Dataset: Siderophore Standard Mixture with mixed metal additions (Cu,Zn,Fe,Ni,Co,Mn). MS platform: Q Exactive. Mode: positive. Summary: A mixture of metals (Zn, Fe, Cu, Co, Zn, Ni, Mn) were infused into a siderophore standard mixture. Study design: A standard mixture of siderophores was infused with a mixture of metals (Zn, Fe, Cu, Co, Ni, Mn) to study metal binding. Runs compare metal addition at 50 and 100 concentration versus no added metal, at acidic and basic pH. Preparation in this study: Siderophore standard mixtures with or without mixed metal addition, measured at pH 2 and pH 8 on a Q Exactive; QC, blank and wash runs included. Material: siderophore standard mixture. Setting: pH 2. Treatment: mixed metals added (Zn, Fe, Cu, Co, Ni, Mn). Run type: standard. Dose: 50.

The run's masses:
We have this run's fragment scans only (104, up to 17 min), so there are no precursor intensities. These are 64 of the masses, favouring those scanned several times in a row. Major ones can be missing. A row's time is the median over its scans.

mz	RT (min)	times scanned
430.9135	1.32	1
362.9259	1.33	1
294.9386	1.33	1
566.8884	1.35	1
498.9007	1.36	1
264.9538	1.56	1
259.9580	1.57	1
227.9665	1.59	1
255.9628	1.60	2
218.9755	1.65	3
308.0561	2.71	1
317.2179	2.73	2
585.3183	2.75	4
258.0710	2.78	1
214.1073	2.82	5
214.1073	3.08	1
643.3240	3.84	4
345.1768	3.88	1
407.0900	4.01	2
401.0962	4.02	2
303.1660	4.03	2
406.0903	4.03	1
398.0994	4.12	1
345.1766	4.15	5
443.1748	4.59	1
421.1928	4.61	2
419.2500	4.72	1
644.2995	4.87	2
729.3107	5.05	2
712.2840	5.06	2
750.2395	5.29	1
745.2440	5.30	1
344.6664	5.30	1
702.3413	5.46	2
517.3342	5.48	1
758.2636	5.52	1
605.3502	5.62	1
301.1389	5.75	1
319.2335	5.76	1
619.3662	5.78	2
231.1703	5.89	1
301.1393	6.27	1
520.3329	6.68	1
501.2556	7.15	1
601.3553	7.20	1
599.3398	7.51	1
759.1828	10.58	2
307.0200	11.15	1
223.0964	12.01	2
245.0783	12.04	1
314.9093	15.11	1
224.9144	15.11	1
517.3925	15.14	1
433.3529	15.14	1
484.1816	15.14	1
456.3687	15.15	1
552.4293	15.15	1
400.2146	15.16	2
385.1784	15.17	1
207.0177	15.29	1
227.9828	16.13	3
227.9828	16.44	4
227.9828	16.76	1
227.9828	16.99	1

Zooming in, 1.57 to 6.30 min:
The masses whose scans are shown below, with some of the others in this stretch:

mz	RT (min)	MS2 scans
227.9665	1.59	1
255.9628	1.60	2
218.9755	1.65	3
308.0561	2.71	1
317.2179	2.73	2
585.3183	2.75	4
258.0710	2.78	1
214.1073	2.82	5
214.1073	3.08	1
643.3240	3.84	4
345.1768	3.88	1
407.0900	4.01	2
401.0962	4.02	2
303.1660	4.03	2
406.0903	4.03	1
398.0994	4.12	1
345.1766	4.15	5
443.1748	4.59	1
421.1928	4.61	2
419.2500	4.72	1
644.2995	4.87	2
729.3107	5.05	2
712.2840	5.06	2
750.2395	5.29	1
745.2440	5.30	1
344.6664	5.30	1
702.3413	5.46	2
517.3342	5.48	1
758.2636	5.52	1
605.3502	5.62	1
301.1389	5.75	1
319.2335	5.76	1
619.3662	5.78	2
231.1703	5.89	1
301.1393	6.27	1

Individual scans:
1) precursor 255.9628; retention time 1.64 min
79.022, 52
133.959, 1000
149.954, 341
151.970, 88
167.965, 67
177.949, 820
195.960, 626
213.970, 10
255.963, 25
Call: Likely inorganic or metal-containing ion.

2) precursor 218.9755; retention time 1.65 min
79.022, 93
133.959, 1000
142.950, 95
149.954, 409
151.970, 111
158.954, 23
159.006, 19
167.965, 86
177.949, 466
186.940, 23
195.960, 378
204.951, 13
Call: Likely inorganic or metal-containing ion.

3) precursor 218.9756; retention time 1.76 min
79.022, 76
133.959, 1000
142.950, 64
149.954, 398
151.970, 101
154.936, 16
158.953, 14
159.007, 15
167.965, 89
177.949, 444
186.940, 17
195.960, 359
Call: Likely inorganic or metal-containing ion.

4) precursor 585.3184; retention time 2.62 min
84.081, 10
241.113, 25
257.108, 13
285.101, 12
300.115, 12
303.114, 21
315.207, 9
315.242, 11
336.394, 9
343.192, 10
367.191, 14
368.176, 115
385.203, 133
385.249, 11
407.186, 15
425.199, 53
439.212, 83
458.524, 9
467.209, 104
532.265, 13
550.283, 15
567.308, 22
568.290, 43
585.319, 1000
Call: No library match. No confident formula. Losses from the precursor: H2O to 567.308, H2O + NH3 to 550.283. Small ions: 84.081 C5H10N+.

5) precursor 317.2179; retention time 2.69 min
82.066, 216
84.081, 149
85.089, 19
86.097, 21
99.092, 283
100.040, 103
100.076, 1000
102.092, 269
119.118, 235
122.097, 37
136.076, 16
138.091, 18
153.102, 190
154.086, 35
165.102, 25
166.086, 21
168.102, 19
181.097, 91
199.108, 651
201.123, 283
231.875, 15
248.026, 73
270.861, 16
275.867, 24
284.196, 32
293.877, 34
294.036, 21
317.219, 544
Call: C14H29N4O4+; most likely C14H28N4O4 as [M+H]+. No structure assigned.
Assigned peaks:
317.219 = C14H29N4O4+ precursor
201.123 = C9H17N2O3+
199.108 = C9H15N2O3+
153.102 = C8H13N2O+
119.118 = C5H15N2O+
102.092 = C5H12NO+
100.076 = C5H10NO+
100.040 = C4H6NO2+
99.092 = C5H11N2+
84.081 = C5H10N+
82.066 = C5H8N+
Possible structures for C14H28N4O4 [M+H]+ (probability):
0.22 NCCCCCN(O)C(=O)CCC(=O)NCCCCC=NO (in silico)
0.78 not listed

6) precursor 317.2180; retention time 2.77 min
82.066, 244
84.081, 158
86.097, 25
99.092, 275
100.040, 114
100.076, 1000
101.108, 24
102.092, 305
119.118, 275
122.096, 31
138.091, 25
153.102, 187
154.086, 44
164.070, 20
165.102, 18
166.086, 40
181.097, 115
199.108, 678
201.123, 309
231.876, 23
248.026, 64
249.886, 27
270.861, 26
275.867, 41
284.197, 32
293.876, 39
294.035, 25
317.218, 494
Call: C14H29N4O4+; most likely C14H28N4O4 as [M+H]+. No structure assigned.
Assigned peaks:
317.218 = C14H29N4O4+ precursor
201.123 = C9H17N2O3+
199.108 = C9H15N2O3+
166.086 = C9H12NO2+
154.086 = C8H12NO2+
153.102 = C8H13N2O+
119.118 = C5H15N2O+
102.092 = C5H12NO+
100.076 = C5H10NO+
100.040 = C4H6NO2+
99.092 = C5H11N2+
84.081 = C5H10N+
82.066 = C5H8N+
Possible structures for C14H28N4O4 [M+H]+ (probability):
0.22 NCCCCCN(O)C(=O)CCC(=O)NCCCCC=NO (in silico)
0.78 not listed

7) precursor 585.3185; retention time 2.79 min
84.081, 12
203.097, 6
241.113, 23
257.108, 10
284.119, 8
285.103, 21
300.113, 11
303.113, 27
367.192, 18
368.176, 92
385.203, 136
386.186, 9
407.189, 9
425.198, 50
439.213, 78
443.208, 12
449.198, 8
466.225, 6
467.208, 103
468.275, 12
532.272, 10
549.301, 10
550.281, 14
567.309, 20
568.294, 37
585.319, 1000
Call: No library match. No confident formula. Losses from the precursor: NH3 to 568.294, H2O to 567.309. Small ions: 84.081 C5H10N+.

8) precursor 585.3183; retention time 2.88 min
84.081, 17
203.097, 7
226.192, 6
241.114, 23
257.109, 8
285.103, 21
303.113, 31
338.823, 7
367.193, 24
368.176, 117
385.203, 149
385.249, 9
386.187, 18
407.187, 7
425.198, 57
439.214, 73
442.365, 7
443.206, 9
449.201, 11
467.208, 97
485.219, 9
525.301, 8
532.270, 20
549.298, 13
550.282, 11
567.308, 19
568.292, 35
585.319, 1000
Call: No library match. No confident formula. Losses from the precursor: NH3 to 568.292, H2O to 567.308. Small ions: 84.081 C5H10N+.

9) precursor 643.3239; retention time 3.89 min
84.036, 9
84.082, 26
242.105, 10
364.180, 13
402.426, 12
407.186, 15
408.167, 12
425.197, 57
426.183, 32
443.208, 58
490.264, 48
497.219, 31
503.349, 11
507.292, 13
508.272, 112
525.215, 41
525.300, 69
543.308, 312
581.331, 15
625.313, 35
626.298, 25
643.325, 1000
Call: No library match. No confident formula. Losses from the precursor: H2O to 625.313.

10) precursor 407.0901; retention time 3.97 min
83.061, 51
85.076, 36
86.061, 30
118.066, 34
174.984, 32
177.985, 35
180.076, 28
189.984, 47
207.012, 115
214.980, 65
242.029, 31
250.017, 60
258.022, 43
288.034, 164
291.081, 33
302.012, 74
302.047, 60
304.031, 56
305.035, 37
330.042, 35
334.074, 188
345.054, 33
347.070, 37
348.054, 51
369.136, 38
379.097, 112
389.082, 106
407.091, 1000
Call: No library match. Tentative formulas, best first: C18H19N2O7S+ 0.76. Top candidate: [M+H]+ of C18H18N2O7S. If C18H19N2O7S+: assigned ions: 389.082 C18H17N2O6S+, 379.097 C17H19N2O6S+, 348.054 C16H14NO6S+, 347.070 C16H15N2O5S+, 345.054 C16H13N2O5S+, 334.074 C16H16NO5S+, 302.012 C14H8NO5S+, 291.081 C14H15N2O3S+, 288.034 C14H10NO4S+, 258.022 C13H8NO3S+, 250.017 C11H8NO4S+, 207.012 C10H7O3S+, 118.066 C8H8N+, 86.061 C4H8NO+, 85.076 C4H9N2+, 83.061 C4H7N2+. Losses from the precursor: CO to 379.097, C2H4O2 to 347.070.

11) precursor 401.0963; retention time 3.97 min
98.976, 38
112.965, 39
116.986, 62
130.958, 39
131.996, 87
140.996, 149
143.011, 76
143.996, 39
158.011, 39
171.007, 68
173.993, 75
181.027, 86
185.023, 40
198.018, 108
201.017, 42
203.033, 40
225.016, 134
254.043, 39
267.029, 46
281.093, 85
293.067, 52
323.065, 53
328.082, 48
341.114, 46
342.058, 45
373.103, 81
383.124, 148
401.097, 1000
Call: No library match. No confident formula. Losses from the precursor: CO to 373.103, C8H13NO5 to 198.018.

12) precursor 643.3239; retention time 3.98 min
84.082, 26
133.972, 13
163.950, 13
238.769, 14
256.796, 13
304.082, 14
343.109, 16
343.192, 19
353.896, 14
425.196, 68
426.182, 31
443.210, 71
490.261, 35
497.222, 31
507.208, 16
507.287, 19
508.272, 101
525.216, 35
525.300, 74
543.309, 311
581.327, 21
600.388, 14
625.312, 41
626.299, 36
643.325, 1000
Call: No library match. Tentative formulas, best first: C31H51N2O10S+ 0.28. Losses from the precursor: NH3 to 626.299.

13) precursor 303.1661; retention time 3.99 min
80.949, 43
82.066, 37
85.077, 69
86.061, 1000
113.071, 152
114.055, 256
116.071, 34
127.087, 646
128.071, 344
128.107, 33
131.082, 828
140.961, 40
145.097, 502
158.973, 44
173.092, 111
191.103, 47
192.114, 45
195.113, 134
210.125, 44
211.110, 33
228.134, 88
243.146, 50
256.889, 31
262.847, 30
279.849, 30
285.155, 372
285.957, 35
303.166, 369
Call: Ion formula C12H23N4O5+; adduct and structure open.
Assigned peaks:
303.166 = C12H23N4O5+ precursor
285.155 = C12H21N4O4+ (loss of H2O)
243.146 = C10H19N4O3+ (loss of C2H4O2)
228.134 = C10H18N3O3+ (loss of C2H5NO2)
210.125 = C10H16N3O2+ (loss of C2H7NO3)
195.113 = C10H15N2O2+
192.114 = C10H14N3O+
191.103 = C7H15N2O4+
173.092 = C7H13N2O3+
145.097 = C6H13N2O2+
131.082 = C5H11N2O2+
128.071 = C6H10NO2+
127.087 = C6H11N2O+
114.055 = C5H8NO2+
113.071 = C5H9N2O+
86.061 = C4H8NO+
85.077 = C4H9N2+

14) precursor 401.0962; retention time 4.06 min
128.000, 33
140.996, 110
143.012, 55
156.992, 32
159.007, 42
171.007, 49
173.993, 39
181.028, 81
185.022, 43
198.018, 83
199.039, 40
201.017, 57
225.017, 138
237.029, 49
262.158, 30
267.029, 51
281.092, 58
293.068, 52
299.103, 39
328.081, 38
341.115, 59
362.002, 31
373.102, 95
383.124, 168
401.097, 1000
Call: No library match. No confident formula. Losses from the precursor: CO to 373.102, C8H13NO5 to 198.018.

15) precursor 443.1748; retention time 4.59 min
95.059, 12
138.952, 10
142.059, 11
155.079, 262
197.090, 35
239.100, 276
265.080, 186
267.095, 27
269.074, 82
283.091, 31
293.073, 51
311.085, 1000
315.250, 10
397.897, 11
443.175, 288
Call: [M+Na]+ of C16H28N4O9, probably Schizokinen, CC(=O)N(O)CCCNC(=O)CC(O)(CC(=O)NCCCN(O)C(C)=O)C(=O)O. Likely class: Fatty Acyls.
Assigned peaks:
443.175 = C16H28N4NaO9+ precursor
311.085 = C11H16N2NaO7+
293.073 = C8H13N4O8+
269.074 = C9H14N2NaO6+
265.080 = C10H14N2NaO5+
239.100 = C9H16N2NaO4+
155.079 = C5H12N2NaO2+
Possible structures for C16H28N4O9 [M+Na]+ (probability):
0.72 Schizokinen, CC(=O)N(O)CCCNC(=O)CC(O)(CC(=O)NCCCN(O)C(C)=O)C(=O)O
0.06 CC(CCN(O)C=O)NC(=O)CC(O)(CC(=O)NC(C)CCN(O)C=O)C(=O)O
0.22 not listed

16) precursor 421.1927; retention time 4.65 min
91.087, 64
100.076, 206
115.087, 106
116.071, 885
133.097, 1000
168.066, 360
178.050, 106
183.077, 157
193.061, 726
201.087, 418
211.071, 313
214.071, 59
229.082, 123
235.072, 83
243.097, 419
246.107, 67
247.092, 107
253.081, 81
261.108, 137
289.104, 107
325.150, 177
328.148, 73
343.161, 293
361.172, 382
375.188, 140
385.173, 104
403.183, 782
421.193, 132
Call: Appears at about the same time as scan 15, and together they fit one molecule, C16H28N4O9, as [M+Na]+ there and [M+H]+ here. Neutral formula C16H28N4O9 ([M+H]+); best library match Schizokinen, SMILES CC(=O)N(O)CCCNC(=O)CC(O)(CC(=O)NCCCN(O)C(C)=O)C(=O)O.
Assigned peaks:
421.193 = C16H29N4O9+ precursor
403.183 = C16H27N4O8+ (loss of H2O)
361.172 = C14H25N4O7+ (loss of C2H4O2)
343.161 = C14H23N4O6+ (loss of C2H6O3)
289.104 = C11H17N2O7+ from *C(=O)CC(O)(CC(=O)NCCCN(O)C(C)=O)C(=O)O
261.108 = C10H17N2O6+ from *CC(O)(CC(=O)NCCCN(O)C(C)=O)C(=O)O
247.092 = C9H15N2O6+ from *C(O)(CC(=O)NCCCN(O)C(C)=O)C(=O)O
243.097 = C10H15N2O5+
229.082 = C9H13N2O5+
214.071 = C9H12NO5+
211.071 = C9H11N2O4+
201.087 = C8H13N2O4+
193.061 = C9H9N2O3+
183.077 = C8H11N2O3+
178.050 = C9H8NO3+
168.066 = C8H10NO3+
133.097 = C5H13N2O2+ from *NCCCN(O)C(C)=O
116.071 = C5H10NO2+ from *CCCN(O)C(C)=O
115.087 = C5H11N2O+
100.076 = C5H10NO+

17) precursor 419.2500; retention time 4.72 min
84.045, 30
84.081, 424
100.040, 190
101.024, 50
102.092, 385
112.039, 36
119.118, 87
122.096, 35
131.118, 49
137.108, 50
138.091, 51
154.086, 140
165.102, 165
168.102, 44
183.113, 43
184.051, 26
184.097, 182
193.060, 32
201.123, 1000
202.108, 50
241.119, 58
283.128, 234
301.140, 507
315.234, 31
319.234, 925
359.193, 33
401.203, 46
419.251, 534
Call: Tentatively bisucaberin B, NCCCCCN(O)C(=O)CCC(=O)NCCCCCN(O)C(=O)CCC(=O)O (C18H34N4O7, [M+H]+). Likely class: Fatty Acyls.
Assigned peaks:
419.251 = C18H35N4O7+ precursor
319.234 = C14H31N4O4+
301.140 = C13H21N2O6+
241.119 = C11H17N2O4+
202.108 = C9H16NO4+
201.123 = C9H17N2O3+
184.097 = C9H14NO3+
183.113 = C9H15N2O2+
168.102 = C9H14NO2+
165.102 = C9H13N2O+
154.086 = C8H12NO2+
138.091 = C8H12NO+
137.108 = C8H13N2+
131.118 = C6H15N2O+
119.118 = C5H15N2O+
102.092 = C5H12NO+
101.024 = C4H5O3+
100.040 = C4H6NO2+
84.081 = C5H10N+
Possible structures for C18H34N4O7 [M+H]+ (probability):
0.57 bisucaberin B, NCCCCCN(O)C(=O)CCC(=O)NCCCCCN(O)C(=O)CCC(=O)O
0.43 not listed

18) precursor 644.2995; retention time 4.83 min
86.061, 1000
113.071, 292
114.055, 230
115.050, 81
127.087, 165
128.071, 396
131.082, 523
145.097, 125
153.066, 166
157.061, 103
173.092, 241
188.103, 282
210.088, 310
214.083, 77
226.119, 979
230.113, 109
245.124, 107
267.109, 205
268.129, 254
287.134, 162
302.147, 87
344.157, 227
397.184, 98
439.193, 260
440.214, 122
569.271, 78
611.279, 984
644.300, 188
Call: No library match. Tentative formulas, best first: C24H46N5O15+ 0.29. Small ions: 173.092 C7H13N2O3+, 157.061 C6H9N2O3+, 153.066 C7H9N2O2+, 145.097 C6H13N2O2+, 131.082 C5H11N2O2+, 128.071 C6H10NO2+, 127.087 C6H11N2O+, 115.050 C4H7N2O2+, 114.055 C5H8NO2+, 113.071 C5H9N2O+, 86.061 C4H8NO+.

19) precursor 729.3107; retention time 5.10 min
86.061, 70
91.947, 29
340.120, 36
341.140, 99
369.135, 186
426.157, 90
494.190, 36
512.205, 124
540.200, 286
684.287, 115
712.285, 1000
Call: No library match. No confident formula. Losses from the precursor: NH3 to 712.285. Small ions: 86.061 C4H8NO+.

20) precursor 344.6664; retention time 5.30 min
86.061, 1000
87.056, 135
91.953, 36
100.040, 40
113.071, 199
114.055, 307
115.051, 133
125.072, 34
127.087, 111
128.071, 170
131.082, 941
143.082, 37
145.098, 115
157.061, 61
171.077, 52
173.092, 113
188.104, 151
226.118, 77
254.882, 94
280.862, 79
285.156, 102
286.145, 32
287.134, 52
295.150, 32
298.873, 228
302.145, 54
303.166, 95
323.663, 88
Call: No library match. No confident formula. Small ions: 131.082 C5H11N2O2+, 128.071 C6H10NO2+, 127.087 C6H11N2O+, 115.051 C4H7N2O2+, 114.055 C5H8NO2+, 113.071 C5H9N2O+, 87.056 C3H7N2O+, 86.061 C4H8NO+.

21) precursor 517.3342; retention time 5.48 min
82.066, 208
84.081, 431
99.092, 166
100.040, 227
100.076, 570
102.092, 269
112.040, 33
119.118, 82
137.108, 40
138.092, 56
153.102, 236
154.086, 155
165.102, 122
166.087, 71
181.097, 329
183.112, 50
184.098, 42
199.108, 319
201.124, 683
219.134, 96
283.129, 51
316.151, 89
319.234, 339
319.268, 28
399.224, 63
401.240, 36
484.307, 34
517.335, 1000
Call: [M+H]+ of C23H44N6O7; a weak lead is abloxime / IC202C, NCCCCCN(O)C(=O)CCC(=O)NCCCCCN(O)C(=O)CCC(=O)NCCCCC=NO or something close to it.
Assigned peaks:
517.335 = C23H45N6O7+ precursor
401.240 = C18H33N4O6+
399.224 = C18H31N4O6+
319.234 = C14H31N4O4+
316.151 = C13H22N3O6+
283.129 = C13H19N2O5+
219.134 = C9H19N2O4+
201.124 = C9H17N2O3+
199.108 = C9H15N2O3+
184.098 = C9H14NO3+
183.112 = C9H15N2O2+
181.097 = C9H13N2O2+
166.087 = C9H12NO2+
165.102 = C9H13N2O+
154.086 = C8H12NO2+
153.102 = C8H13N2O+
138.092 = C8H12NO+
137.108 = C8H13N2+
119.118 = C5H15N2O+
112.040 = C5H6NO2+
102.092 = C5H12NO+
100.076 = C5H10NO+
100.040 = C4H6NO2+
99.092 = C5H11N2+
84.081 = C5H10N+
82.066 = C5H8N+
Possible structures for C23H44N6O7 [M+H]+ (probability):
0.21 abloxime / IC202C, NCCCCCN(O)C(=O)CCC(=O)NCCCCCN(O)C(=O)CCC(=O)NCCCCC=NO
0.79 not listed

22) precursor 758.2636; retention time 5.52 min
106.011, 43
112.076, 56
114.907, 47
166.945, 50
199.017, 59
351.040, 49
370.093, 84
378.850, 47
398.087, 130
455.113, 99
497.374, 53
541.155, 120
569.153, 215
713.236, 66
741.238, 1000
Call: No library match. No confident formula. Losses from the precursor: NH3 to 741.238. Small ions: 112.076 C6H10NO+.

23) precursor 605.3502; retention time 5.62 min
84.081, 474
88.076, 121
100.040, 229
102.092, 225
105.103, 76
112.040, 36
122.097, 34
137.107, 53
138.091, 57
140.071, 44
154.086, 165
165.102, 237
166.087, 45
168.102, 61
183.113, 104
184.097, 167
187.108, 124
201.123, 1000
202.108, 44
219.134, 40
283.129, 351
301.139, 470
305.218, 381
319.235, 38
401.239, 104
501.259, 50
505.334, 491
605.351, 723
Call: [M+H]+ of C26H48N6O10; a weak lead is NCCCCN(O)C(=O)CCC(=O)NCCCCCN(O)C(=O)CCC(=O)NCCCCCN(O)C(=O)CCC(=O)O or something close to it. Likely class: Fatty Acyls.
Assigned peaks:
605.351 = C26H49N6O10+ precursor
505.334 = C22H45N6O7+
305.218 = C13H29N4O4+
301.139 = C13H21N2O6+
283.129 = C13H19N2O5+
219.134 = C9H19N2O4+
202.108 = C9H16NO4+
201.123 = C9H17N2O3+
187.108 = C8H15N2O3+
184.097 = C9H14NO3+
183.113 = C9H15N2O2+
168.102 = C9H14NO2+
166.087 = C9H12NO2+
165.102 = C9H13N2O+
154.086 = C8H12NO2+
140.071 = C7H10NO2+
138.091 = C8H12NO+
137.107 = C8H13N2+
105.103 = C4H13N2O+
102.092 = C5H12NO+
100.040 = C4H6NO2+
88.076 = C4H10NO+
84.081 = C5H10N+
Possible structures for C26H48N6O10 [M+H]+ (probability):
0.28 NCCCCN(O)C(=O)CCC(=O)NCCCCCN(O)C(=O)CCC(=O)NCCCCCN(O)C(=O)CCC(=O)O
0.24 NCCCCCN(O)C(=O)CCC(=O)NCCCCCN(O)C(=O)CCC(=O)NCCCCN(O)C(=O)CCC(=O)O
0.06 NCCCCCN(O)C(=O)CCC(=O)NCCCCN(O)C(=O)CCC(=O)NCCCCCN(O)C(=O)CCC(=O)O
0.42 not listed

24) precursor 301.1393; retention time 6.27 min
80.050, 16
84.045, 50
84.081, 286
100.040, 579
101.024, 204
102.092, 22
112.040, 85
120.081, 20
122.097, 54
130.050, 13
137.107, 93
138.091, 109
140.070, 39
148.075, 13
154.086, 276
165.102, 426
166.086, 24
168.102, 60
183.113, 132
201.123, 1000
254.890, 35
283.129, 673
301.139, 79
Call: Ion formula C13H21N2O6+; adduct and structure open.
Assigned peaks:
301.139 = C13H21N2O6+ precursor
283.129 = C13H19N2O5+ (loss of H2O)
201.123 = C9H17N2O3+
183.113 = C9H15N2O2+
168.102 = C9H14NO2+
165.102 = C9H13N2O+
154.086 = C8H12NO2+
138.091 = C8H12NO+
137.107 = C8H13N2+
122.097 = C8H12N+
112.040 = C5H6NO2+
101.024 = C4H5O3+
100.040 = C4H6NO2+
84.081 = C5H10N+
84.045 = C4H6NO+

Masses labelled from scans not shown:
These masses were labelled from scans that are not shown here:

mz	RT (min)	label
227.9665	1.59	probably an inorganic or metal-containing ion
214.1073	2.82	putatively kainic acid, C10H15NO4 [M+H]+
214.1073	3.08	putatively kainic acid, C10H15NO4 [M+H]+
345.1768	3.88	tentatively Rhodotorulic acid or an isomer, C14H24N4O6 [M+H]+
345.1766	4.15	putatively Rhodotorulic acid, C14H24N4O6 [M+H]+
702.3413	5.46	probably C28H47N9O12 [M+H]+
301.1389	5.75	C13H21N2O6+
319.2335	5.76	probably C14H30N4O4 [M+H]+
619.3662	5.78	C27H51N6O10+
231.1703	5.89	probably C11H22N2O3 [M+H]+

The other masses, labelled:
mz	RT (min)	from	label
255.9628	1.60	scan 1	probably an inorganic or metal-containing ion
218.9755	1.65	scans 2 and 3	probably an inorganic or metal-containing ion
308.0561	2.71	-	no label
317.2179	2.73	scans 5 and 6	probably C14H28N4O4 [M+H]+
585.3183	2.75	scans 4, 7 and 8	no label
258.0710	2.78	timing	probably [M+2Na-H]+ of the molecule that gives 214.1073 (putatively kainic acid)
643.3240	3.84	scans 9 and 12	no label
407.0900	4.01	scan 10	no label
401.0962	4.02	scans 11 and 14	no label
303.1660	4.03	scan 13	C12H23N4O5+
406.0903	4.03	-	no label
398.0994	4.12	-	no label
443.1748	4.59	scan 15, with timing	probably [M+Na]+ of the molecule that gives 421.1928 (putatively Schizokinen)
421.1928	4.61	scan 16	putatively Schizokinen, C16H28N4O9 [M+H]+
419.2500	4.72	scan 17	tentatively bisucaberin B, C18H34N4O7 [M+H]+
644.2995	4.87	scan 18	no label
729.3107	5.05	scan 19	no label
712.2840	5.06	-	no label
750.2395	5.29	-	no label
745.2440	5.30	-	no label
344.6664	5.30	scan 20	no label
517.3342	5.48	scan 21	tentatively abloxime / IC202C or an isomer, C23H44N6O7 [M+H]+
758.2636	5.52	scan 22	no label
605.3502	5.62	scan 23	tentatively NCCCCN(O)C(=O)CCC(=O)NCCCCCN(O)C(=O)CCC(=O)NCCCCCN(O)C(=O)CCC(=O)O or an isomer, C26H48N6O10 [M+H]+
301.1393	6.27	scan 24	C13H21N2O6+

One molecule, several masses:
- At 2.82 min, 2 masses probably come from one molecule, putatively kainic acid (C10H15NO4): 214.1073 [M+H]+ and 258.0710 [M+2Na-H]+.
- At 4.61 min, 2 masses probably come from one molecule, putatively Schizokinen (C16H28N4O9): 421.1928 [M+H]+ and 443.1748 [M+Na]+.